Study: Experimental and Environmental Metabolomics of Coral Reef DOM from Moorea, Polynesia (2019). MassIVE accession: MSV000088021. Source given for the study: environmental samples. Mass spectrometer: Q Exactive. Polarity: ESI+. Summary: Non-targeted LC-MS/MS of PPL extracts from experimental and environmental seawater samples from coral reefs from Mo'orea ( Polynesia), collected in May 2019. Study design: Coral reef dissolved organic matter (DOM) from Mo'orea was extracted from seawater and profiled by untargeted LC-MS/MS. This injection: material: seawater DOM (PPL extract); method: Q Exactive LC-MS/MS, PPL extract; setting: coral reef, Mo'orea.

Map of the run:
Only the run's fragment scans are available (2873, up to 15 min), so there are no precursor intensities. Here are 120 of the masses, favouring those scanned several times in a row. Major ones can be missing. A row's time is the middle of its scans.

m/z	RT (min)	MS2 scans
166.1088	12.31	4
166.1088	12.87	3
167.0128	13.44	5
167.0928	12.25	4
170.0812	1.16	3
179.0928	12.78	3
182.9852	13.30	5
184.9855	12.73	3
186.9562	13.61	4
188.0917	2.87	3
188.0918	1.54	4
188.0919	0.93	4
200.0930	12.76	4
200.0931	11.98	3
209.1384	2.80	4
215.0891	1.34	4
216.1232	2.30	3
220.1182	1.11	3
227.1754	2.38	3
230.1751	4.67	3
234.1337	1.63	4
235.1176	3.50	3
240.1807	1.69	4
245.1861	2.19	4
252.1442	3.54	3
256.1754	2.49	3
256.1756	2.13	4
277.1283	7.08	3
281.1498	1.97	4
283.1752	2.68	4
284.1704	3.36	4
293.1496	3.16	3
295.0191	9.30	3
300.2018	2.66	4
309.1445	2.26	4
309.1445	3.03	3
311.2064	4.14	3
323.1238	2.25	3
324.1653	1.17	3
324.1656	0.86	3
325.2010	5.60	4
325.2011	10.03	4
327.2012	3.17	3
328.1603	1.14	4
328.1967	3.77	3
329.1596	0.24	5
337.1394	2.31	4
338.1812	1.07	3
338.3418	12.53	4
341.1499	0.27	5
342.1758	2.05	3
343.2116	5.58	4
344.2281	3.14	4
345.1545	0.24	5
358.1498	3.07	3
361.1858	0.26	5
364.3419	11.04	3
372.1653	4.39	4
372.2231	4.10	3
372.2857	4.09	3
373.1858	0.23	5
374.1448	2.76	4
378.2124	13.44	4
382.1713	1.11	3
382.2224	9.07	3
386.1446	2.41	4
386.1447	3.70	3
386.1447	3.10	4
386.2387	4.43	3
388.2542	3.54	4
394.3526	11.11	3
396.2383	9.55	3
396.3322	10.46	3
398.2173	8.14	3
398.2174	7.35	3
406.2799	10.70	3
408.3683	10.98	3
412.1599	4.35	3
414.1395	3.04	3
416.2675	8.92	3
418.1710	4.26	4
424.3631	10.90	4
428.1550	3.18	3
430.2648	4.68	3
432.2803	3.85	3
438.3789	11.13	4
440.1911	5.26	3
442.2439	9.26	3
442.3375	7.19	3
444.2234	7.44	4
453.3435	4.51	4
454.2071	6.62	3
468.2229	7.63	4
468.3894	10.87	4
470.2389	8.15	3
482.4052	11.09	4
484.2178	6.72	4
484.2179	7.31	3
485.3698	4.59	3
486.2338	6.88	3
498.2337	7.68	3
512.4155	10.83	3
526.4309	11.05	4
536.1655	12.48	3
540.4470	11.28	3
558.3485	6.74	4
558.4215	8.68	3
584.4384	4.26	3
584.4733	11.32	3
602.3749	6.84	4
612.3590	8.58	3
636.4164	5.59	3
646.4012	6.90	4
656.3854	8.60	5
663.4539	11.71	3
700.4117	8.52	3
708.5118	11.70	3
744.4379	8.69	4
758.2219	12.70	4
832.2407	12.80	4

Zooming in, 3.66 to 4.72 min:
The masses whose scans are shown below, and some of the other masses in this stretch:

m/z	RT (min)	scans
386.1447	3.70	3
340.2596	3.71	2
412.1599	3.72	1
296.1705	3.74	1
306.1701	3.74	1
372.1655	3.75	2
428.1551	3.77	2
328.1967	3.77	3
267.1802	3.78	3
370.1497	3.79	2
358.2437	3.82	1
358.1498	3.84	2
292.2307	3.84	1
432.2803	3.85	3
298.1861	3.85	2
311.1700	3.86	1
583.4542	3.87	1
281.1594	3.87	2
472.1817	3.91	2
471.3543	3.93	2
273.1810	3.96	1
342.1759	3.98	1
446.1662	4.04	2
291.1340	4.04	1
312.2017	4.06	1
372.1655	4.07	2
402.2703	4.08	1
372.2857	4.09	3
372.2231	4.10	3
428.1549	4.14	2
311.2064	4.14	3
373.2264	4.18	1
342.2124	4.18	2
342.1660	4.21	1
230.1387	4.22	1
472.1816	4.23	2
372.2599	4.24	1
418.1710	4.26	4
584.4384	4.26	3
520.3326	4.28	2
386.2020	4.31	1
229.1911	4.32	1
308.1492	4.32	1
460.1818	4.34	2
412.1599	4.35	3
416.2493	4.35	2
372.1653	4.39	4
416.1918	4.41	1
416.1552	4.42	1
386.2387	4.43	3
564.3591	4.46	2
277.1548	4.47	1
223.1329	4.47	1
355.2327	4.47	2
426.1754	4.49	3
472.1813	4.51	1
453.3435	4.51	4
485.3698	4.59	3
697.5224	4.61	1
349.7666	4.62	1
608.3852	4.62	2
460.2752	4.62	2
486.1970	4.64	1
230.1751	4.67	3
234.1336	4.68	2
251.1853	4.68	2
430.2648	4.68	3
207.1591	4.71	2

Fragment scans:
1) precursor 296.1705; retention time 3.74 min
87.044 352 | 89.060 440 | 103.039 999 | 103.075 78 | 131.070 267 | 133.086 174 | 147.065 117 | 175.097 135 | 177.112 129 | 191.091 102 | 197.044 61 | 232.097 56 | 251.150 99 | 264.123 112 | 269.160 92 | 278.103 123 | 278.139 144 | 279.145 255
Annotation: Tentatively 1,4,7,10,13,16-hexaoxacyclooctadecan-2-one, O=C1COCCOCCOCCOCCOCCO1 (C12H22O7, [M+NH4]+). (p = 0.64).
Possible structures for C12H22O7 [M+NH4]+ (probability): 0.64 1,4,7,10,13,16-hexaoxacyclooctadecan-2-one, O=C1COCCOCCOCCOCCOCCO1 | 0.36 not listed

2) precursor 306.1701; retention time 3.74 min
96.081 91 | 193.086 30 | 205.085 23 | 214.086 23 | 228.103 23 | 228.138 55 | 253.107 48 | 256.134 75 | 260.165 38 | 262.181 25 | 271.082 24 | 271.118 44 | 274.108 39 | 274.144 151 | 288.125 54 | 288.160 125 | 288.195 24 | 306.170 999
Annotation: Likely formula C17H23NO4 ([M+H]+, ion C17H24NO4+). (p = 0.85)

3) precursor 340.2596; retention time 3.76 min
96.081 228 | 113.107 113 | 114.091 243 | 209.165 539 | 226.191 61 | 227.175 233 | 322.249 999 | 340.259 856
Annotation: [M+H]+ of C18H33N3O3, probably O=C1CCCCCNC(=O)CCCCCNC(=O)CCCCCN1. (p = 0.75). Likely class: Lactams.
Possible structures for C18H33N3O3 [M+H]+ (probability): 0.75 O=C1CCCCCNC(=O)CCCCCNC(=O)CCCCCN1 | 0.25 not listed

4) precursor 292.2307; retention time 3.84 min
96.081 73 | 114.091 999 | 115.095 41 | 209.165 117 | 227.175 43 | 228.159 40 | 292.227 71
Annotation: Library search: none. Ranked ion formulas (unconfirmed): C15H34NO2S+, score 0.23.

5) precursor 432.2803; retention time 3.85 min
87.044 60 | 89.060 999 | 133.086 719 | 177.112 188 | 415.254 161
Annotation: [M+NH4]+ of C18H38O10, probably Nonaethylene glycol, OCCOCCOCCOCCOCCOCCOCCOCCOCCO. (p = 0.88). Likely class: Organooxygen compounds.
Possible structures for C18H38O10 [M+NH4]+ (probability): 0.88 Nonaethylene glycol, OCCOCCOCCOCCOCCOCCOCCOCCOCCO | 0.12 not listed

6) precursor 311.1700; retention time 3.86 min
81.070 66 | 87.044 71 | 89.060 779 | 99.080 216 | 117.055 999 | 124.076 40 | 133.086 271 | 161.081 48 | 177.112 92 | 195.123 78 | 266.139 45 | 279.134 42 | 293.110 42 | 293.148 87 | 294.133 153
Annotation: [M+H]+ of C13H26O8; a weak lead is COC(=O)COCCOCCOCCOCCOCCO or something close to it. (p = 0.51).
Possible structures for C13H26O8 [M+H]+ (probability): 0.21 COC(=O)COCCOCCOCCOCCOCCO | 0.79 not listed

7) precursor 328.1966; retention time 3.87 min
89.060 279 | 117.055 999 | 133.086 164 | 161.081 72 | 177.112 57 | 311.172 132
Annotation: [M+NH4]+ of C13H26O8, probably COC(=O)COCCOCCOCCOCCOCCO. (p = 0.73). Likely class: Carboxylic acids and derivatives.
Possible structures for C13H26O8 [M+NH4]+ (probability): 0.73 COC(=O)COCCOCCOCCOCCOCCO | 0.27 not listed

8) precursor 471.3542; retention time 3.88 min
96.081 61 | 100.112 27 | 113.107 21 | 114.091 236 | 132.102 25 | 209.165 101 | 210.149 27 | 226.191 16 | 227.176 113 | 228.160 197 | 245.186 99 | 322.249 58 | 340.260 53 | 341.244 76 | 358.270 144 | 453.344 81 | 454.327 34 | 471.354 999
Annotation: Tentatively NCCCCCC(=O)NCCCCCC(=O)NCCCCCC(=O)NCCCCCC(=O)O (C24H46N4O5, [M+H]+). (p = 0.60). Likely class: Fatty Acyls.
Possible structures for C24H46N4O5 [M+H]+ (probability): 0.60 NCCCCCC(=O)NCCCCCC(=O)NCCCCCC(=O)NCCCCCC(=O)O | 0.40 not listed

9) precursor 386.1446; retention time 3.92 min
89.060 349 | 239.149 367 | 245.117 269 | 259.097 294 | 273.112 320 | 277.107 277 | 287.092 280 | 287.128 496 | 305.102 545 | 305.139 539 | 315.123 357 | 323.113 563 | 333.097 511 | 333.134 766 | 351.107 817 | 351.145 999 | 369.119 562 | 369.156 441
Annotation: Likely formula C17H20O9 ([M+NH4]+, ion C17H24NO9+). (p = 0.93)

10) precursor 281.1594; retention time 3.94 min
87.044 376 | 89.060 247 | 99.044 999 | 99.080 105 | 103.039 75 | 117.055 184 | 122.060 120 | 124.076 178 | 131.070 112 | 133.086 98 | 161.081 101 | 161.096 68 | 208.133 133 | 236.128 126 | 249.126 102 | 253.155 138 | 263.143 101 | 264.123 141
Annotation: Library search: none. Ranked ion formulas (unconfirmed): C12H25O7+, score 0.31. Small ions: 124.076 C7H10NO+, 122.060 C7H8NO+, 117.055 C5H9O3+, 89.060 C4H9O2+, 87.044 C4H7O2+. Often a marker: 89.060 (polyethylene glycol unit); isomers are possible.

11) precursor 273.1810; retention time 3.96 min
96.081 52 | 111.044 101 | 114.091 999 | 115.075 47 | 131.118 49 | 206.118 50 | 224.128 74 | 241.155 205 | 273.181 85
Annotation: Likely formula C13H24N2O4 ([M+H]+, ion C13H25N2O4+). (p = 0.99). Likely class: Fatty Acyls.
Possible structures for C13H24N2O4 [M+H]+ (probability): 0.07 NC(=O)CCCCCNC(=O)CCCCCC(=O)O (in silico) | 0.05 COC(=O)CCCCC(=O)NCCCCCC(N)=O (in silico) | 0.88 not listed

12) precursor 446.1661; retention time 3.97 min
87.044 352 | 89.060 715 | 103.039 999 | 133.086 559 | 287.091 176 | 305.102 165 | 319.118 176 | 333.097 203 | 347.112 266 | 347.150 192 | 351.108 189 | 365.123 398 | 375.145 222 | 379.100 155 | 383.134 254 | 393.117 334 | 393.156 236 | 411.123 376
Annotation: Likely formula C19H24O11 ([M+NH4]+, ion C19H28NO11+). (p = 0.89)

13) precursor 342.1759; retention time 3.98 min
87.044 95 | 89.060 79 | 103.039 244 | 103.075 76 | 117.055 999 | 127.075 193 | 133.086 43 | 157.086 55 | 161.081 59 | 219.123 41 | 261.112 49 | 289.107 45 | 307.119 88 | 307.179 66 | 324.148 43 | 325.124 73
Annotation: [M+NH4]+ of C13H24O9; a weak lead is COC(=O)COCCOCCOCCOCCOCC(=O)O or something close to it. (p = 0.50). Likely class: Carboxylic acids and derivatives.
Possible structures for C13H24O9 [M+NH4]+ (probability): 0.24 COC(=O)COCCOCCOCCOCCOCC(=O)O | 0.76 not listed

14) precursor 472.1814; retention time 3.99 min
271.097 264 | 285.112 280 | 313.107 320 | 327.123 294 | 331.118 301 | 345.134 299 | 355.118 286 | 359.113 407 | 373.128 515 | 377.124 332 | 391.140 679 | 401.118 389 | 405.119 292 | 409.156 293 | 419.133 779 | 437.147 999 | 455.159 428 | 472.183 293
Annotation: Likely formula C21H26O11 ([M+NH4]+, ion C21H30NO11+). (p = 0.95)

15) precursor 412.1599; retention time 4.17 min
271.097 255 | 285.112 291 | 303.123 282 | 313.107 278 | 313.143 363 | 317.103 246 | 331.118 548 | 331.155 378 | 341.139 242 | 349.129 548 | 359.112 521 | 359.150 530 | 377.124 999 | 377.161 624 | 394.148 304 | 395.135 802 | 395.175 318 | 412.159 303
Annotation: Likely formula C19H22O9 ([M+NH4]+, ion C19H26NO9+). (p = 0.89)

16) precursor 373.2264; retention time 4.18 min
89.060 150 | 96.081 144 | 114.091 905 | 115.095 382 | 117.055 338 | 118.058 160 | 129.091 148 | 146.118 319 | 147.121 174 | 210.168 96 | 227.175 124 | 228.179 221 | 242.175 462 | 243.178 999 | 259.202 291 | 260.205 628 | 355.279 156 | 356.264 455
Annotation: Tentative composition C15H34NO9+. What was isolated is the M+1 isotope of that ion.

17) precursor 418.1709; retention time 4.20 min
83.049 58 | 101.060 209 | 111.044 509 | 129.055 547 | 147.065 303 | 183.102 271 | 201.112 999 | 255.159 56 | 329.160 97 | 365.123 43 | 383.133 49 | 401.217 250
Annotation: Likely formula C18H24O10 ([M+NH4]+, ion C18H28NO10+). This scan alone may not settle the call. (p = 0.87)

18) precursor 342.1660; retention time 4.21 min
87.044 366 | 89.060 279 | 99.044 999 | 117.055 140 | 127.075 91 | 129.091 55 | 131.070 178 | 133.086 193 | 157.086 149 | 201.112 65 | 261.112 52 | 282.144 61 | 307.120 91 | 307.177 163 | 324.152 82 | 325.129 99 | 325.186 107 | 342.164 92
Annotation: Tentative composition C15H24N3O6+. This scan alone may not settle the call. (p = 0.69)

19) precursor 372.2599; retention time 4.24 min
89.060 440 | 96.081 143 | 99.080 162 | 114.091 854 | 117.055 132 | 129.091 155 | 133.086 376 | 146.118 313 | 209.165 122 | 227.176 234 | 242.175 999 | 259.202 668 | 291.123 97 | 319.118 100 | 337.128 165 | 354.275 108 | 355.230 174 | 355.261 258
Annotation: Tentative composition C16H38NO8+. (p = 0.75)

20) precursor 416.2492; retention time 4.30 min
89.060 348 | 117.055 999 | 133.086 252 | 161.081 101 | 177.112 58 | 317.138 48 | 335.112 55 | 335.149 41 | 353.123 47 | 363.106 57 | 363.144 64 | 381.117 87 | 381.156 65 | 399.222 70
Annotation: [M+NH4]+ of C17H34O10; a weak lead is COC(=O)COCCOCCOCCOCCOCCOCCOCCO or something close to it. (p = 0.52). Likely class: Carboxylic acids and derivatives.
Possible structures for C17H34O10 [M+NH4]+ (probability): 0.38 COC(=O)COCCOCCOCCOCCOCCOCCOCCO | 0.62 not listed

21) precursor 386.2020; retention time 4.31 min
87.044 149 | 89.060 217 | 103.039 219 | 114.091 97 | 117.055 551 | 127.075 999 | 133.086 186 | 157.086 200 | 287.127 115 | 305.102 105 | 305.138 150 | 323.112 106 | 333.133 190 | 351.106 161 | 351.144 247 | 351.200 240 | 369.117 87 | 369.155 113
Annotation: Tentative composition C15H32NO10+. (p = 0.64)

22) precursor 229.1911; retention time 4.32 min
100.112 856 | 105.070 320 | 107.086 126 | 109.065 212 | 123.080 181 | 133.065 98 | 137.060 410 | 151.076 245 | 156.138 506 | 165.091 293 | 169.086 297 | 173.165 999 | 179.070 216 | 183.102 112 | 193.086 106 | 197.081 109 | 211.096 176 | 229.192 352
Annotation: Tentatively N-[6-(propanoylamino)hexyl]propanamide, CCC(=O)NCCCCCCNC(=O)CC (C12H24N2O2, [M+H]+). (p = 0.52). Likely class: Carboxylic acids and derivatives.
Possible structures for C12H24N2O2 [M+H]+ (probability): 0.52 N-[6-(propanoylamino)hexyl]propanamide, CCC(=O)NCCCCCCNC(=O)CC | 0.48 not listed

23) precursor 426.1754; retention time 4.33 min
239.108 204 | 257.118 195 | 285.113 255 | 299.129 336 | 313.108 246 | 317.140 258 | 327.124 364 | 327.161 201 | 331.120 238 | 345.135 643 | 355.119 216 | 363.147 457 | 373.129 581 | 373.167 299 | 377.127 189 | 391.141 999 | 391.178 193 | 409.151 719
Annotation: Likely formula C20H24O9 ([M+NH4]+, ion C20H28NO9+).

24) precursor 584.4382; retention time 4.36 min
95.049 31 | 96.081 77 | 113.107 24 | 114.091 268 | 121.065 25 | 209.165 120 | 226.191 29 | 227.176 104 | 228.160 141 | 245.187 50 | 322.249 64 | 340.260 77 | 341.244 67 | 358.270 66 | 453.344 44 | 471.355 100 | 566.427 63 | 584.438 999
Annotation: [M+H]+ of C30H57N5O6, probably NCCCCCC(=O)NCCCCCC(=O)NCCCCCC(=O)NCCCCCC(=O)NCCCCCC(=O)O. (p = 0.77). Likely class: Fatty Acyls.
Possible structures for C30H57N5O6 [M+H]+ (probability): 0.77 NCCCCCC(=O)NCCCCCC(=O)NCCCCCC(=O)NCCCCCC(=O)NCCCCCC(=O)O | 0.23 not listed

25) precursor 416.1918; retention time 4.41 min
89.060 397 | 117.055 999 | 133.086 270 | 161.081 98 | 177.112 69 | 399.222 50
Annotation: Tentative composition C19H30NO9+. (p = 0.56).
Possible structures for C19H26O9 [M+NH4]+ (probability): 0.31 COC(=O)COCCOCCOCCOCCOC(=O)C(=O)c1ccccc1 | 0.69 not listed

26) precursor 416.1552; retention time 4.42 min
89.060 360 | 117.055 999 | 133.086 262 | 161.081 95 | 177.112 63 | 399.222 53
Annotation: Likely formula C18H22O10 ([M+NH4]+, ion C18H26NO10+). (p = 0.84)

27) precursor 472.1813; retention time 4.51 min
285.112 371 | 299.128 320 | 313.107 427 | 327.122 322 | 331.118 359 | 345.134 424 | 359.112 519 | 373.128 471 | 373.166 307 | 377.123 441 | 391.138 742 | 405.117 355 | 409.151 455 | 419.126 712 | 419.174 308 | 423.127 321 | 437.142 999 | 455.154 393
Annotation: Likely formula C21H26O11 ([M+NH4]+, ion C21H30NO11+). (p = 0.99)

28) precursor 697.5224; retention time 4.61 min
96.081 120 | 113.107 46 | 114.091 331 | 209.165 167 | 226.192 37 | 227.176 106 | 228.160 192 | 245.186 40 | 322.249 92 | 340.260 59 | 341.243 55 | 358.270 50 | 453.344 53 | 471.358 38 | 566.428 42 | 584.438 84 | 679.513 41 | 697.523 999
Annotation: [M+H]+ of C36H68N6O7, probably NCCCCCC(=O)NCCCCCC(=O)NCCCCCC(=O)NCCCCCC(=O)NCCCCCC(=O)NCCCCCC(=O)O. (p = 0.78).
Possible structures for C36H68N6O7 [M+H]+ (probability): 0.78 NCCCCCC(=O)NCCCCCC(=O)NCCCCCC(=O)NCCCCCC(=O)NCCCCCC(=O)NCCCCCC(=O)O | 0.22 not listed

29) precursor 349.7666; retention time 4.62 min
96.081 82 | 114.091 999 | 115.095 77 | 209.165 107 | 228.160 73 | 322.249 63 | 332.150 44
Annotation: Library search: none. No formula scored well. Small ions: 114.091 C6H12NO+, 96.081 C6H10N+.

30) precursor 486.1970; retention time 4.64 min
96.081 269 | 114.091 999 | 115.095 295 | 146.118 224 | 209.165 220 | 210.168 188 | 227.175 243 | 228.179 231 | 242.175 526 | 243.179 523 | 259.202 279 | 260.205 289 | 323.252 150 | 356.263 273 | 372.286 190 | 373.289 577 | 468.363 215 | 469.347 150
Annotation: The ion is C22H32NO11+.

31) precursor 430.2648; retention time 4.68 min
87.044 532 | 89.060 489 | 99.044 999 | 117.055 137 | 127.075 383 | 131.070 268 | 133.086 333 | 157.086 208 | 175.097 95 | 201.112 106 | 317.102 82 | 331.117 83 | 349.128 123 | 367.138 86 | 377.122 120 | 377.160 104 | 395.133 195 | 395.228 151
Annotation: [M+NH4]+ of C18H36O10; a weak lead is COC(=O)CCOCCOCCOCCOCCOCCOCCOCCO or something close to it. (p = 0.51).
Possible structures for C18H36O10 [M+NH4]+ (probability): 0.27 COC(=O)CCOCCOCCOCCOCCOCCOCCOCCO | 0.73 not listed

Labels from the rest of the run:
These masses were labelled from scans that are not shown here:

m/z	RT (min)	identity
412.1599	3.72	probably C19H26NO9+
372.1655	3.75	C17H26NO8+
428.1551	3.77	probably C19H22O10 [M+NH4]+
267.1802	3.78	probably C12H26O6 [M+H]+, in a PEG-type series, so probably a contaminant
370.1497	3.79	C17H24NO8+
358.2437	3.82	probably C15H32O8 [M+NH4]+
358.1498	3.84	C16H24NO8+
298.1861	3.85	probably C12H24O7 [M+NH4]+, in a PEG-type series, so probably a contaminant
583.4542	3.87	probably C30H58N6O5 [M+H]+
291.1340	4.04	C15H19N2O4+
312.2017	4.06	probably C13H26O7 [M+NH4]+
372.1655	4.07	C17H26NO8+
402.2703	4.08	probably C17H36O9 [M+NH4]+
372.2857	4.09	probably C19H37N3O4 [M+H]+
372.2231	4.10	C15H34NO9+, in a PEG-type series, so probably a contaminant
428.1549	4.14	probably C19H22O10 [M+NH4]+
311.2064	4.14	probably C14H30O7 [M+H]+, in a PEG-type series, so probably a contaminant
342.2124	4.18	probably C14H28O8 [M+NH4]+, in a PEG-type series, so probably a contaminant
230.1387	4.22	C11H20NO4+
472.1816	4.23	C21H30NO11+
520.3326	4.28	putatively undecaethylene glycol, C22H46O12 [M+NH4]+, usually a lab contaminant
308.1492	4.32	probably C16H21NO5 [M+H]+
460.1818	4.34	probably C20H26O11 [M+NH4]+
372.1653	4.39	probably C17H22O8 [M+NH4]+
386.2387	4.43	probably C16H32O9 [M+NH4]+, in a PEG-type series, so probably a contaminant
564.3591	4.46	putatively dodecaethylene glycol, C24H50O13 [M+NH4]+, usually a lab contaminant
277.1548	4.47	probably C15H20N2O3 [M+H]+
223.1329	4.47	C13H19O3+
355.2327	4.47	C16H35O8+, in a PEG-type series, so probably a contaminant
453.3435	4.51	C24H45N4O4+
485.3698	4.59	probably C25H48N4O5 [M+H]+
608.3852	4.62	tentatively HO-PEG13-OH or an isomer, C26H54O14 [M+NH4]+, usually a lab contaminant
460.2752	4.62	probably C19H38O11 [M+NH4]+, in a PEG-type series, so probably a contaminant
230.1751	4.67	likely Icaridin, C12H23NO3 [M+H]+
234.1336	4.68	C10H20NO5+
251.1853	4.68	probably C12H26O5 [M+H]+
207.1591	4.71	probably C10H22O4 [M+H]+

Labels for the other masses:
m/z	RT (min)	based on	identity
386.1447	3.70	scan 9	probably C17H20O9 [M+NH4]+
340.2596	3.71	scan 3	likely O=C1CCCCCNC(=O)CCCCCNC(=O)CCCCCN1, C18H33N3O3 [M+H]+, usually a lab contaminant
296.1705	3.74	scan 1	tentatively 1,4,7,10,13,16-hexaoxacyclooctadecan-2-one, C12H22O7 [M+NH4]+, usually a lab contaminant
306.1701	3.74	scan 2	probably C17H23NO4 [M+H]+
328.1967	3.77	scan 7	likely COC(=O)COCCOCCOCCOCCOCCO, C13H26O8 [M+NH4]+, usually a lab contaminant
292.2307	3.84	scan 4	unassigned
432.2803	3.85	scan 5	likely Nonaethylene glycol, C18H38O10 [M+NH4]+, usually a lab contaminant
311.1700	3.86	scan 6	tentatively COC(=O)COCCOCCOCCOCCOCCO or an isomer, C13H26O8 [M+H]+, usually a lab contaminant
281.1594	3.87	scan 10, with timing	probably [M+H]+ of the molecule that gives 298.1861 (C12H24O7), in a PEG-type series, so probably a contaminant
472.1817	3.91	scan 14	probably C21H26O11 [M+NH4]+
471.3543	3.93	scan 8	tentatively NCCCCCC(=O)NCCCCCC(=O)NCCCCCC(=O)NCCCCCC(=O)O, C24H46N4O5 [M+H]+, usually a lab contaminant
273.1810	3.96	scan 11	probably C13H24N2O4 [M+H]+
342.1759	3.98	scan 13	tentatively COC(=O)COCCOCCOCCOCCOCC(=O)O or an isomer, C13H24O9 [M+NH4]+, usually a lab contaminant
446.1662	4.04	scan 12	probably C19H24O11 [M+NH4]+
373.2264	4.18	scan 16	perhaps an isotope peak of C15H34NO9+
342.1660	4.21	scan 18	tentatively C15H24N3O6+
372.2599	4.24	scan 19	tentatively C16H38NO8+, in a PEG-type series, so probably a contaminant
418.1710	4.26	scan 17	probably C18H24O10 [M+NH4]+
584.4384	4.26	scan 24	likely NCCCCCC(=O)NCCCCCC(=O)NCCCCCC(=O)NCCCCCC(=O)NCCCCCC(=O)O, C30H57N5O6 [M+H]+, usually a lab contaminant
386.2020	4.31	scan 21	tentatively C15H32NO10+
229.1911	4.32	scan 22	tentatively N-[6-(propanoylamino)hexyl]propanamide, C12H24N2O2 [M+H]+
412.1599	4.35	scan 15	probably C19H22O9 [M+NH4]+
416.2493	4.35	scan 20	tentatively COC(=O)COCCOCCOCCOCCOCCOCCOCCO or an isomer, C17H34O10 [M+NH4]+, usually a lab contaminant
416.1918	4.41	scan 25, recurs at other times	tentatively C19H30NO9+ (perhaps background, or a peak's tail)
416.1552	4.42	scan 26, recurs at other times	probably C18H22O10 [M+NH4]+ (perhaps background, or a peak's tail)
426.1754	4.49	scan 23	probably C20H24O9 [M+NH4]+
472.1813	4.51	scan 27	probably C21H26O11 [M+NH4]+
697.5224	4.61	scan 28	likely NCCCCCC(=O)NCCCCCC(=O)NCCCCCC(=O)NCCCCCC(=O)NCCCCCC(=O)NCCCCCC(=O)O, C36H68N6O7 [M+H]+, usually a lab contaminant
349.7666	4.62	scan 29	unassigned
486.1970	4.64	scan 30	probably C22H32NO11+
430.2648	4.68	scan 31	tentatively COC(=O)CCOCCOCCOCCOCCOCCOCCOCCO or an isomer, C18H36O10 [M+NH4]+, usually a lab contaminant

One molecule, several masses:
- At 3.85 min, 2 masses probably come from one molecule, C12H24O7, in a PEG-type series, so probably a contaminant: 298.1861 [M+NH4]+ and 281.1594 [M+H]+.